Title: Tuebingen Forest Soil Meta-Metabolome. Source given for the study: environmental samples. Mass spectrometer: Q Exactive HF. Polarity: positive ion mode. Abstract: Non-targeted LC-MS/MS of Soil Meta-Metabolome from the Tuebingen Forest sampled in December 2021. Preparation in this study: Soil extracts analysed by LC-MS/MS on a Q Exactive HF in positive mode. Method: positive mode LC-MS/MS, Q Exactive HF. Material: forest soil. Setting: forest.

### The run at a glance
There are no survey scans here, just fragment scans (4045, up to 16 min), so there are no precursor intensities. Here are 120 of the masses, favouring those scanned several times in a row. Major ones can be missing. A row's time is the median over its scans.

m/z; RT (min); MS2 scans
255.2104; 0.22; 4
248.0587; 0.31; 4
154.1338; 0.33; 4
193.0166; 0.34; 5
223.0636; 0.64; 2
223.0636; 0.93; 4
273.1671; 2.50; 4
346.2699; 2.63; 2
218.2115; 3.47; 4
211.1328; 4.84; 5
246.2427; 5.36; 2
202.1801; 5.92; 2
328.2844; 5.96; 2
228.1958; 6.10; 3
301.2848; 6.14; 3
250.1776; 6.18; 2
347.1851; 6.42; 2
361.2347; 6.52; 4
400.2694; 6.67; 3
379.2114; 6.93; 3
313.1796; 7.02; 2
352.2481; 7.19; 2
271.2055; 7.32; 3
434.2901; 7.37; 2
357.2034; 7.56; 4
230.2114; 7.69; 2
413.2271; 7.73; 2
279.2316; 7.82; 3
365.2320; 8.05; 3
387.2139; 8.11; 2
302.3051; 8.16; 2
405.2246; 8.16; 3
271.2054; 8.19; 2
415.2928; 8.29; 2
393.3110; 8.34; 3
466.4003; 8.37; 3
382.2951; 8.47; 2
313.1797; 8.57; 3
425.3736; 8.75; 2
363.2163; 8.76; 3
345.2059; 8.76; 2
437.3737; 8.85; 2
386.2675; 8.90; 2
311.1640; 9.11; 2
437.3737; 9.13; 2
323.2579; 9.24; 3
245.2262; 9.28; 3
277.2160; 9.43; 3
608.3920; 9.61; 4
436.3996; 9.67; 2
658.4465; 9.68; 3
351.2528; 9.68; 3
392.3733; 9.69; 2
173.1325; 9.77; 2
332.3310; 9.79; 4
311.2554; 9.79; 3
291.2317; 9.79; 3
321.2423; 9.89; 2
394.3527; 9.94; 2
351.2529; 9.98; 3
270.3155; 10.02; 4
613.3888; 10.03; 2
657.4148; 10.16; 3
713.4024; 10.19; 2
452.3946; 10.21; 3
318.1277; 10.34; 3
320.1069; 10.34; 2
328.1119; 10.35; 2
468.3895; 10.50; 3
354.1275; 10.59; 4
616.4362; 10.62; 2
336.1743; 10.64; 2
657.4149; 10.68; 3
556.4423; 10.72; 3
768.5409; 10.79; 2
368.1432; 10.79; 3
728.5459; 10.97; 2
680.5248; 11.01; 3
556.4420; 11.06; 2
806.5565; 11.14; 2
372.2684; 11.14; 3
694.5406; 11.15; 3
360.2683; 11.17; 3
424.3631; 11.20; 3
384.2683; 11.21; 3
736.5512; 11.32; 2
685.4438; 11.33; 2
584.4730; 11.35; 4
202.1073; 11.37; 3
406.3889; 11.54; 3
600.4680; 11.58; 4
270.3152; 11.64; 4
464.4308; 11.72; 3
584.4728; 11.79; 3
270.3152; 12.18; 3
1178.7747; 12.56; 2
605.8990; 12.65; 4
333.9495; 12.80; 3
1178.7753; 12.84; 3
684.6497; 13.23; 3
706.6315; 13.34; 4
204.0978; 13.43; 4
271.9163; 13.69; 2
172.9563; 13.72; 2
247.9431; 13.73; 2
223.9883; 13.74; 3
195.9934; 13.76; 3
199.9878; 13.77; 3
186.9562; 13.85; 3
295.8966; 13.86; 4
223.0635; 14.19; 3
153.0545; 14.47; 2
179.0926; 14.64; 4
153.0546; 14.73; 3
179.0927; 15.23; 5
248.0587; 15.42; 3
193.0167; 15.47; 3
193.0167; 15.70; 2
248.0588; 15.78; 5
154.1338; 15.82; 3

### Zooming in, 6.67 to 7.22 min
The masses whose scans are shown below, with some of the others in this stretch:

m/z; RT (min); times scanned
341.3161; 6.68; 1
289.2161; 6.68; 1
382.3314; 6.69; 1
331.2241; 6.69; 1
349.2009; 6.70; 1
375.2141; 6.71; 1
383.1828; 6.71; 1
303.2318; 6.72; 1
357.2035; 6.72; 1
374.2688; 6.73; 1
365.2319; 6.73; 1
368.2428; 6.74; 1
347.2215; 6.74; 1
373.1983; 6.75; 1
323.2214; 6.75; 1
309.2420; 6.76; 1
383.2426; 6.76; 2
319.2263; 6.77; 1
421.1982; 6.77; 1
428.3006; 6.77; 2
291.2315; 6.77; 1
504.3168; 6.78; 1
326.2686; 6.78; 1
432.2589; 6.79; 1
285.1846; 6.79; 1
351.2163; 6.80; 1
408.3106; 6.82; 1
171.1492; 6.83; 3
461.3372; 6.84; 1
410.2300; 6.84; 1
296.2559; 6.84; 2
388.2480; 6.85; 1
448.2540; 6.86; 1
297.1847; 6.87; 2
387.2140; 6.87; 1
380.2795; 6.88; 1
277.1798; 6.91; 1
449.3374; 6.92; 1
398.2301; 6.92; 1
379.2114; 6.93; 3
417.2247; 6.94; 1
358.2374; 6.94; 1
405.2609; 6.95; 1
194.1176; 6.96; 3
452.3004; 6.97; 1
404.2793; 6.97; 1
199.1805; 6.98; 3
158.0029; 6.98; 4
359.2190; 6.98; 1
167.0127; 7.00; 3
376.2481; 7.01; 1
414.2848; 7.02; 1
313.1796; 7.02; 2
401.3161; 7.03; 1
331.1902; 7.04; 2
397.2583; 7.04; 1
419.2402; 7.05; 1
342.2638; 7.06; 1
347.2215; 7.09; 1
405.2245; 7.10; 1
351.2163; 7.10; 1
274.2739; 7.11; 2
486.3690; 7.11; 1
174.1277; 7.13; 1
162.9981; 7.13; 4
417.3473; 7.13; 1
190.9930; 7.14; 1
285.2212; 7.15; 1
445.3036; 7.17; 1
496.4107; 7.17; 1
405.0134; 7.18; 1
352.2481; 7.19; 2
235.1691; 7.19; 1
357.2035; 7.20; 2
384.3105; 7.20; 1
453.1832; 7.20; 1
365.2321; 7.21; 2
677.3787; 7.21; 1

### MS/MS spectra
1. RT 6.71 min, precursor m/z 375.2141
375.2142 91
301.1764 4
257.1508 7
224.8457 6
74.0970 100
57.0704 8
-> The ion is C20H32NaO5+. This scan alone may not settle the call. Some main peaks are unassigned, so the spectrum may be mixed.

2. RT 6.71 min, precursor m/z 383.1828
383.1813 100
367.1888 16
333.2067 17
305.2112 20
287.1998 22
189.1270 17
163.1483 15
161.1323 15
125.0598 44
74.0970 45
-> Ion C21H28NaO5+, likely [M+Na]+ of C21H28O5; structure open.
Possible structures for C21H28O5 [M+Na]+ (probability): 0.07 Cortisone, CC12CCC(=O)C=C1CCC1C2C(=O)CC2(C)C1CCC2(O)C(=O)CO; 0.04 COC(=O)C1(C)CCCC23COC4C5OC(=O)C=C5C(C)C(CCC12)C43; 0.03 aldosterone hemiacetal, CC12CCC(=O)C=C1CCC1C2C2CC3(C(O)O2)C(C(=O)CO)CCC13; 0.86 something else
Peak assignments: 383.1813: C21H28NaO5+ (precursor); 189.1270: C13H17O+; 163.1483: C12H19+; 161.1323: C12H17+; 125.0598: C7H9O2+

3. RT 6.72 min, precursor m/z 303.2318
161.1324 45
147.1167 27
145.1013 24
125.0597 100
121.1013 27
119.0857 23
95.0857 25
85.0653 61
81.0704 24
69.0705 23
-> The ion is C20H31O2+.
Peak assignments: 161.1324: C12H17+; 147.1167: C11H15+; 145.1013: C11H13+; 125.0597: C7H9O2+; 119.0857: C9H11+; 95.0857: C7H11+; 85.0653: C5H9O+; 81.0704: C6H9+; 69.0705: C5H9+

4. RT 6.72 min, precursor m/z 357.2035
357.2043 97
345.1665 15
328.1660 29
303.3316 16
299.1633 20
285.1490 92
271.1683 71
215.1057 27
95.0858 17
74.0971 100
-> The ion is C20H30NaO4+. This scan alone may not settle the call.

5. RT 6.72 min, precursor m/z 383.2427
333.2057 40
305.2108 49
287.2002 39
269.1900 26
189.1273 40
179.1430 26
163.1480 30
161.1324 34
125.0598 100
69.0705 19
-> Ion C21H35O6+, likely [M+H]+ of C21H34O6; structure open.
Peak assignments: 333.2057: C20H29O4+; 305.2108: C19H29O3+ (C2H6O3 lost); 287.2002: C19H27O2+; 269.1900: C19H25O+; 189.1273: C13H17O+; 179.1430: C12H19O+; 163.1480: C12H19+; 161.1324: C12H17+; 125.0598: C7H9O2+; 69.0705: C5H9+

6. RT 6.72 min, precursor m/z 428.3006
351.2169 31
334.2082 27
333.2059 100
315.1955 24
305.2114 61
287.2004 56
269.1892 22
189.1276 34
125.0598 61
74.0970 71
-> The ion is C23H42NO6+.
Peak assignments: 351.2169: C20H31O5+; 333.2059: C20H29O4+; 315.1955: C20H27O3+; 189.1276: C13H17O+; 125.0598: C7H9O2+

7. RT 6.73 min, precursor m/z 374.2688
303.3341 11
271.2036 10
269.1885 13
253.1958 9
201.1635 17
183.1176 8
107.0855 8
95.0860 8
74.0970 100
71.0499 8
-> Best ion formula, uncertain: C23H36NO3+.
Peak assignments: 253.1958: C19H25+; 201.1635: C15H21+; 183.1176: C14H15+; 107.0855: C8H11+; 95.0860: C7H11+; 74.0970: C4H12N+; 71.0499: C4H7O+

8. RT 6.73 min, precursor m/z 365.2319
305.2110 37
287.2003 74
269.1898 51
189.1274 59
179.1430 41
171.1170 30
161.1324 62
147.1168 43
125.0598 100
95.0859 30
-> The ion is C21H33O5+.
Peak assignments: 305.2110: C19H29O3+ (C2H4O2 lost); 287.2003: C19H27O2+ (C2H6O3 lost); 269.1898: C19H25O+; 189.1274: C13H17O+; 179.1430: C12H19O+; 171.1170: C13H15+; 161.1324: C12H17+; 147.1168: C11H15+; 125.0598: C7H9O2+; 95.0859: C7H11+

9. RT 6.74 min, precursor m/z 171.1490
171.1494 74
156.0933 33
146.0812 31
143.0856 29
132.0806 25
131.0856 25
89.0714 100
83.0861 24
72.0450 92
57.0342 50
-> Ion C9H19N2O+, likely [M+H]+ of C9H18N2O; structure open.
Peak assignments: 171.1494: C9H19N2O+ (precursor); 89.0714: C3H9N2O+ (C6H10 lost); 83.0861: C6H11+ (C3H8N2O lost); 72.0450: C3H6NO+ (C6H13N lost); 57.0342: C3H5O+

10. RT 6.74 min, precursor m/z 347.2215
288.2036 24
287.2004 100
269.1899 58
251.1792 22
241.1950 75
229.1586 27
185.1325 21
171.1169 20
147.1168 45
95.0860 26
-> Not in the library, but it fragments like 7beta,18-Dihydroxykaurenolide (C=C1CC23CC1CCC2C1(C)CCCC2(CO)C(=O)OC(C21)C3O) offset by +14.0157 = +CH2. So [M+H]+ of C21H30O4. The scaffold is a hypothesis.
Peak assignments: 287.2004: C19H27O2+ (C2H4O2 lost); 269.1899: C19H25O+ (C2H6O3 lost); 251.1792: C19H23+; 241.1950: C18H25+; 185.1325: C14H17+; 171.1169: C13H15+; 147.1168: C11H15+; 95.0860: C7H11+

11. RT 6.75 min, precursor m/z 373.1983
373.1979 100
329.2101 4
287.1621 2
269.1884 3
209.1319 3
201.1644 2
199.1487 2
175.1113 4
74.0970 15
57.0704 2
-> Ion C20H30NaO5+, likely [M+Na]+ of C20H30O5; structure open. This scan alone may not settle the call.
Peak assignments: 373.1979: C20H30NaO5+ (precursor); 329.2101: C19H30NaO3+ (CO2 lost); 287.1621: C16H24NaO3+ (C4H6O2 lost); 269.1884: C17H26NaO+; 201.1644: C15H21+; 199.1487: C15H19+; 175.1113: C12H15O+; 57.0704: C4H9+

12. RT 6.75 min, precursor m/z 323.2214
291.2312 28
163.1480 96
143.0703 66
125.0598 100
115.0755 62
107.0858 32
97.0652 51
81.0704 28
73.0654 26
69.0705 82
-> Best ion formula, uncertain: C19H31O4+.
Peak assignments: 163.1480: C12H19+; 143.0703: C7H11O3+; 125.0598: C7H9O2+; 115.0755: C6H11O2+; 107.0858: C8H11+; 97.0652: C6H9O+; 81.0704: C6H9+; 73.0654: C4H9O+; 69.0705: C5H9+

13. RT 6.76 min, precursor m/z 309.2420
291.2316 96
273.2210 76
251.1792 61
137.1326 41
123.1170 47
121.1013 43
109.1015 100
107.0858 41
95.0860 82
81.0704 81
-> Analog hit: Androstane-3,17-diol | CC12CCC3C(CCC4CC(O)CCC43C)C1CCC2O | [M+H]+ | delta +15.9949 | +O. That gives C19H32O3 ([M+H]+). Treat the relationship as a lead only.
Peak assignments: 291.2316: C19H31O2+ (H2O lost); 273.2210: C19H29O+ (2 H2O lost); 137.1326: C10H17+; 123.1170: C9H15+; 109.1015: C8H13+; 107.0858: C8H11+; 95.0860: C7H11+; 81.0704: C6H9+

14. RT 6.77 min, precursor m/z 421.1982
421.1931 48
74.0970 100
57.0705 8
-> The ion is C21H34KO6+. Another ion of the same compound would help confirm this. Some main peaks are unassigned, so the spectrum may be mixed.

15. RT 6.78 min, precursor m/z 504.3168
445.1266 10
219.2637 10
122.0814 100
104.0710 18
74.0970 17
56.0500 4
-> Ranked ion formulas (unconfirmed): C25H46NO9+, score 0.46; C26H50NO4S2+, score 0.19. Fragments with one fitting formula: 122.0814 C4H12NO3+, 104.0710 C4H10NO2+, 74.0970 C4H12N+.

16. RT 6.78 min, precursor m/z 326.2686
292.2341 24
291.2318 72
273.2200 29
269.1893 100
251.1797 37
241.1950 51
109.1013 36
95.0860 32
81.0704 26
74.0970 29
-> Appears at about the same time as scan 13, and the two masses fit one molecule, C19H32O3, as [M+H]+ there and [M+NH4]+ here. So this ion is probably C19H36NO3+.
Peak assignments: 291.2318: C19H31O2+ (H2O + NH3 lost); 241.1950: C18H25+; 109.1013: C8H13+; 95.0860: C7H11+; 81.0704: C6H9+; 74.0970: C4H12N+

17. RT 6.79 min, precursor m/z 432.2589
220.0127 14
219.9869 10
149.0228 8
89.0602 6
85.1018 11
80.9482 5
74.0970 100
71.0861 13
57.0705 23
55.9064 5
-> Fragments with one fitting formula: 89.0602 C4H9O2+, 74.0970 C4H12N+, 71.0861 C5H11+.

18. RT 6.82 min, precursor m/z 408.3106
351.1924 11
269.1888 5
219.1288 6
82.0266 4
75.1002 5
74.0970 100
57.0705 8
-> The ion is C24H42NO4+. This scan alone may not settle the call.
Peak assignments: 57.0705: C4H9+

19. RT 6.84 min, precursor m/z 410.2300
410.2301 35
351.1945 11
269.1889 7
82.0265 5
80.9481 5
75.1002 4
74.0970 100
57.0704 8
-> The ion is C23H33NNaO4+. Another ion of the same compound would help confirm this.
Peak assignments: 410.2301: C23H33NNaO4+ (precursor); 351.1945: C21H28NaO3+ (C2H5NO lost); 269.1889: C17H26NaO+; 82.0265: C2H5NNaO+; 74.0970: C4H12N+; 57.0704: C4H9+

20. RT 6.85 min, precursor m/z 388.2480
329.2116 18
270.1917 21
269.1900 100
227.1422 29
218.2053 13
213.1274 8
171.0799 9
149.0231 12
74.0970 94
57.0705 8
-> The ion is C23H34NO4+.
Peak assignments: 329.2116: C21H29O3+ (C2H5NO lost); 269.1900: C19H25O+; 213.1274: C15H17O+; 171.0799: C12H11O+; 149.0231: C8H5O3+; 57.0705: C4H9+

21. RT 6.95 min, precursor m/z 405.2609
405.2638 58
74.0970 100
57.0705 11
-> Best ion formula, uncertain: C22H38NaO5+. Another ion of the same compound would help confirm this. Some main peaks are unassigned, so the spectrum may be mixed.

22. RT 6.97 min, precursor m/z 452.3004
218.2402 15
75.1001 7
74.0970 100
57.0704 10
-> Best ion formula, uncertain: C25H42NO6+. This scan alone may not settle the call.
Peak assignments: 57.0704: C4H9+

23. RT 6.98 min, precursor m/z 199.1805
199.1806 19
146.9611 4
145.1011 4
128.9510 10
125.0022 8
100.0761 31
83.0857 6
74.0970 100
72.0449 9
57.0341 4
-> Ion C11H23N2O+, likely [M+H]+ of C11H22N2O; structure open. Class: Organic carbonic acids and derivatives.
Possible structures for C11H22N2O [M+H]+ (probability): 0.45 3-cyclohexyl-1,1-diethylurea, CCN(CC)C(=O)NC1CCCCC1; 0.55 something else
Peak assignments: 199.1806: C11H23N2O+ (precursor); 100.0761: C5H10NO+ (C6H13N lost); 83.0857: C6H11+; 74.0970: C4H12N+; 72.0449: C3H6NO+; 57.0341: C3H5O+

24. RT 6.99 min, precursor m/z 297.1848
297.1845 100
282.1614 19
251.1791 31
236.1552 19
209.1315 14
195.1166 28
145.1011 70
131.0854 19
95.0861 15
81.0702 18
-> The ion is C20H25O2+. Class: Prenol lipids.
Peak assignments: 297.1845: C20H25O2+ (precursor); 282.1614: C19H22O2+•; 251.1791: C19H23+ (CH2O2 lost); 195.1166: C15H15+; 145.1011: C11H13+; 131.0854: C10H11+; 95.0861: C7H11+; 81.0702: C6H9+

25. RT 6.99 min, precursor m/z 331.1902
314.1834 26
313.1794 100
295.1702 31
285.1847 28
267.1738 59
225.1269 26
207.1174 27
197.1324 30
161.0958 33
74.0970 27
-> The ion is C20H27O4+.
Peak assignments: 313.1794: C20H25O3+ (H2O lost); 295.1702: C20H23O2+ (2 H2O lost); 285.1847: C19H25O2+ (CH2O2 lost); 267.1738: C19H23O+ (CH2O2 + H2O lost); 225.1269: C16H17O+; 197.1324: C15H17+; 161.0958: C11H13O+

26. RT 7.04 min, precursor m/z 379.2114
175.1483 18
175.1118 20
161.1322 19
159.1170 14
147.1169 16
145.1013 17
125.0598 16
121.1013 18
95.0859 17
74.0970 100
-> Ion C21H31O6+, likely [M+H]+ of C21H30O6; structure open.
Peak assignments: 175.1483: C13H19+; 175.1118: C12H15O+; 161.1322: C12H17+; 159.1170: C12H15+; 147.1169: C11H15+; 145.1013: C11H13+; 125.0598: C7H9O2+; 95.0859: C7H11+

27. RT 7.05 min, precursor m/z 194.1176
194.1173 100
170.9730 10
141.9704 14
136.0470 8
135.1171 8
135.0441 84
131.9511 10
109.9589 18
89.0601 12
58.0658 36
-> The ion is C11H16NO2+.
Peak assignments: 194.1173: C11H16NO2+ (precursor); 135.1171: C10H15+ (CHNO2 lost); 135.0441: C8H7O2+ (C3H9N lost); 58.0658: C3H8N+

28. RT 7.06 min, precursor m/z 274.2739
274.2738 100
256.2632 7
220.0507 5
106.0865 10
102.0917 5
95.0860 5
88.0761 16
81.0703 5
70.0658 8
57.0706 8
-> The ion is C16H36NO2+.
Peak assignments: 274.2738: C16H36NO2+ (precursor); 256.2632: C16H34NO+ (H2O lost); 95.0860: C7H11+; 81.0703: C6H9+; 57.0706: C4H9+

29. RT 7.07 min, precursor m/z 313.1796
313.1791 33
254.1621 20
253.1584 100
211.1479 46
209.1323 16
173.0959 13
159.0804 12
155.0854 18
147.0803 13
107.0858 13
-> The ion is C20H25O3+.
Peak assignments: 313.1791: C20H25O3+ (precursor); 253.1584: C18H21O+ (C2H4O2 lost); 211.1479: C16H19+; 209.1323: C16H17+; 173.0959: C12H13O+; 159.0804: C11H11O+; 155.0854: C12H11+; 147.0803: C10H11O+; 107.0858: C8H11+

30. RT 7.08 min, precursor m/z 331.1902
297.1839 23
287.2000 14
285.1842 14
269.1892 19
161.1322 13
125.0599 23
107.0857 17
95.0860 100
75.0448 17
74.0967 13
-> The ion is C20H27O4+.
Peak assignments: 287.2000: C19H27O2+ (CO2 lost); 161.1322: C12H17+; 125.0599: C7H9O2+; 107.0857: C8H11+; 95.0860: C7H11+; 75.0448: C3H7O2+

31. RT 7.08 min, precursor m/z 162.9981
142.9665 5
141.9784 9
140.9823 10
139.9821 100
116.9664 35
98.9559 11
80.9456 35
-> Reads as inorganic or metal-containing ion.

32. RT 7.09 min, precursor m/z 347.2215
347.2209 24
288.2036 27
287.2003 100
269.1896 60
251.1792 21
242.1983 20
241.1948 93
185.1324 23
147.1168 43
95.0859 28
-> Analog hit: Gibberellin A12 | C=C1CC23CC1CCC2C1(C)CCCC(C)(C(=O)O)C1C3C(=O)O | [M+H]+ | delta +14.0157 | +CH2. So [M+H]+ of C21H30O4. The formula is firmer than the structure.
Peak assignments: 347.2209: C21H31O4+ (precursor); 287.2003: C19H27O2+ (C2H4O2 lost); 269.1896: C19H25O+ (C2H6O3 lost); 241.1948: C18H25+; 185.1324: C14H17+; 147.1168: C11H15+; 95.0859: C7H11+

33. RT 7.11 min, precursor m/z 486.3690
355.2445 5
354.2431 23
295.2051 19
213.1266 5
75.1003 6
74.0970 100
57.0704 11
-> Ranked ion formulas (unconfirmed): C29H48N3O3+, score 0.34. Fragments with one fitting formula: 74.0970 C4H12N+, 57.0704 C4H9+.

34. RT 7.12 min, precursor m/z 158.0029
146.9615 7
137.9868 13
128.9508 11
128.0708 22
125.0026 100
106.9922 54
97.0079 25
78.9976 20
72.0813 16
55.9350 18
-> Unassigned.

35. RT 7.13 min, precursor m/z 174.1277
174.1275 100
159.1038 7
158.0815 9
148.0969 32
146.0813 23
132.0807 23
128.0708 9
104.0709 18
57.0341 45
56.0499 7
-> Best ion formula, uncertain: C12H16N+.

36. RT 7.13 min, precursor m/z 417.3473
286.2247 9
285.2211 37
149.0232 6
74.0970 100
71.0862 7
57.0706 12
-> Ranked ion formulas (unconfirmed): C26H45N2O2+, score 0.69. If right, neutral C26H44N2O2, [M+H]+. If C26H45N2O2+: fragment formulas: 285.2211 C20H29O+, 74.0970 C4H12N+, 71.0862 C5H11+, 57.0706 C4H9+.

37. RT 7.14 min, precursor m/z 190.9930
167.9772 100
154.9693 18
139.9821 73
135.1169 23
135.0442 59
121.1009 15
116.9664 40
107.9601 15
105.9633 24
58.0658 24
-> Reads as inorganic or metal-containing ion.

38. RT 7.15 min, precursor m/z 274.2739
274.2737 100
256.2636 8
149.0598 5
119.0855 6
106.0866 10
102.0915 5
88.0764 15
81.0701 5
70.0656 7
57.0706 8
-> The ion is C16H36NO2+.
Peak assignments: 274.2737: C16H36NO2+ (precursor); 256.2636: C16H34NO+ (H2O lost); 81.0701: C6H9+; 57.0706: C4H9+

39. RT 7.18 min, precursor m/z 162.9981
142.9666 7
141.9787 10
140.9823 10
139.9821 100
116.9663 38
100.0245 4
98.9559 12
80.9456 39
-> Reads as inorganic or metal-containing ion.

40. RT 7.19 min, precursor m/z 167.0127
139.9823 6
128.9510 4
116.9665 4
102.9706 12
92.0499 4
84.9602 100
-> Reads as inorganic or metal-containing ion.

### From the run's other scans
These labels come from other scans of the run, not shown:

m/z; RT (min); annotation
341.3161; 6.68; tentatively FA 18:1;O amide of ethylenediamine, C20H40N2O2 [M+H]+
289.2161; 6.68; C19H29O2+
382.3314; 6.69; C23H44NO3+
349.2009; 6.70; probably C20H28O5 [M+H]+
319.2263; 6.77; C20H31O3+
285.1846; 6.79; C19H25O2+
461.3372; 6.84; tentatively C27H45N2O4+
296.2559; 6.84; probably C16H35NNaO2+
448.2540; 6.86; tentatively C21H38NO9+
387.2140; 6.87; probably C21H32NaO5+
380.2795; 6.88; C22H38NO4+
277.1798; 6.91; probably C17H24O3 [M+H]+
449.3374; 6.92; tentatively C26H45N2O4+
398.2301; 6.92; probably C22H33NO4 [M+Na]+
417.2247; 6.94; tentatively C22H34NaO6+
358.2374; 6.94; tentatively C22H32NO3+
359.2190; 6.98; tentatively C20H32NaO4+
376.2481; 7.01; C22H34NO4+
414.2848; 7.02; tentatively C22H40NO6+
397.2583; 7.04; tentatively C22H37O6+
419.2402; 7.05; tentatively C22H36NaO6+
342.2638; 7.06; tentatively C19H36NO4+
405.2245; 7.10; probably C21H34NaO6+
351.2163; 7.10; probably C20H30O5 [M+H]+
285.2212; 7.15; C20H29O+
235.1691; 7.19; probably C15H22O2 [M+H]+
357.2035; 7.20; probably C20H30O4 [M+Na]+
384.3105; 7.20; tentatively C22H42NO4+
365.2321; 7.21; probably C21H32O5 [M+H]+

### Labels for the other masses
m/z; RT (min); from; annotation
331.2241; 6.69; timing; probably [M+Na]+ of the molecule that gives 309.2420 (C19H32O3)
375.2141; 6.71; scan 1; probably C20H32NaO5+ (the spectrum may be mixed)
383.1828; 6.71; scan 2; probably C21H28O5 [M+Na]+
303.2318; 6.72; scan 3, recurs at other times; C20H31O2+ (perhaps background, or a peak's tail)
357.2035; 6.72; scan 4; probably C20H30NaO4+
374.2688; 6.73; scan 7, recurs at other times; tentatively C23H36NO3+ (perhaps background, or a peak's tail)
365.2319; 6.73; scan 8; C21H33O5+
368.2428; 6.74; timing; probably [M+NH4]+ of the molecule that gives 373.1983 (C20H30O5)
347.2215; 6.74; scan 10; probably C21H30O4 [M+H]+
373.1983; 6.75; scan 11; probably C20H30O5 [M+Na]+
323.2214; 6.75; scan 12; tentatively C19H31O4+
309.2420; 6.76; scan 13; probably C19H32O3 [M+H]+
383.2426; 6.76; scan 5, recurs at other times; probably C21H34O6 [M+H]+ (perhaps background, or a peak's tail)
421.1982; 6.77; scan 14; probably C21H34KO6+ (the spectrum may be mixed)
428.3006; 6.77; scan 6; C23H42NO6+
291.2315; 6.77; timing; probably [M+H-H2O]+ of the molecule that gives 309.2420 (C19H32O3)
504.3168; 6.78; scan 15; not assigned
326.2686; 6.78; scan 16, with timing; probably [M+NH4]+ of the molecule that gives 309.2420 (C19H32O3)
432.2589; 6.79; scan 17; not assigned
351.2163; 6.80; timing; probably [M+H]+ of the molecule that gives 373.1983 (C20H30O5)
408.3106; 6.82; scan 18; probably C24H42NO4+
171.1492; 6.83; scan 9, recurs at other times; probably C9H18N2O [M+H]+ (perhaps background, or a peak's tail)
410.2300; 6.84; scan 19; probably C23H33NNaO4+
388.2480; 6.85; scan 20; C23H34NO4+
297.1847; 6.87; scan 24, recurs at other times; C20H25O2+ (perhaps background, or a peak's tail)
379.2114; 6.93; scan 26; probably C21H30O6 [M+H]+
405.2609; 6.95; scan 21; tentatively C22H38NaO5+ (the spectrum may be mixed)
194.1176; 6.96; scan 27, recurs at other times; C11H16NO2+ (perhaps background, or a peak's tail)
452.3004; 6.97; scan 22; tentatively C25H42NO6+
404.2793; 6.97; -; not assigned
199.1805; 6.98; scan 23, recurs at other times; probably C11H22N2O [M+H]+ (perhaps background, or a peak's tail)
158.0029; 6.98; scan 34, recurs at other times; not assigned (perhaps background, or a peak's tail)
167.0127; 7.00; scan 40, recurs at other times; probably an inorganic or metal-containing ion (perhaps background, or a peak's tail)
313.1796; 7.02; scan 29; C20H25O3+
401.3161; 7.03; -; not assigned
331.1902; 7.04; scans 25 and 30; C20H27O4+
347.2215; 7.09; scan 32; probably C21H30O4 [M+H]+
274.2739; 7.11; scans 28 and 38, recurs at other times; C16H36NO2+ (perhaps background, or a peak's tail)
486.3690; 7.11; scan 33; not assigned
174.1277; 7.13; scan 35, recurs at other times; tentatively C12H16N+ (perhaps background, or a peak's tail)
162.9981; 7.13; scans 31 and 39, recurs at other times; probably an inorganic or metal-containing ion (perhaps background, or a peak's tail)
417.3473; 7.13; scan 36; not assigned
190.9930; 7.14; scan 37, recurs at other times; probably an inorganic or metal-containing ion (perhaps background, or a peak's tail)
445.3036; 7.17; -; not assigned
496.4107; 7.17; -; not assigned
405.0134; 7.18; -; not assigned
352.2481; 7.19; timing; probably [M+NH4]+ of the molecule that gives 357.2035 (C20H30O4)
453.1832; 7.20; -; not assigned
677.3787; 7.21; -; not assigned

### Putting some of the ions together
- At 6.75 min, 3 masses probably come from one molecule, C20H30O5: 373.1983 [M+Na]+, 351.2163 [M+H]+ and 368.2428 [M+NH4]+.
- At 6.76 min, 4 masses probably come from one molecule, C19H32O3: 309.2420 [M+H]+, 331.2241 [M+Na]+, 326.2686 [M+NH4]+ and 291.2315 [M+H-H2O]+.
- At 7.20 min, 2 masses probably come from one molecule, C20H30O4: 357.2035 [M+Na]+ and 352.2481 [M+NH4]+.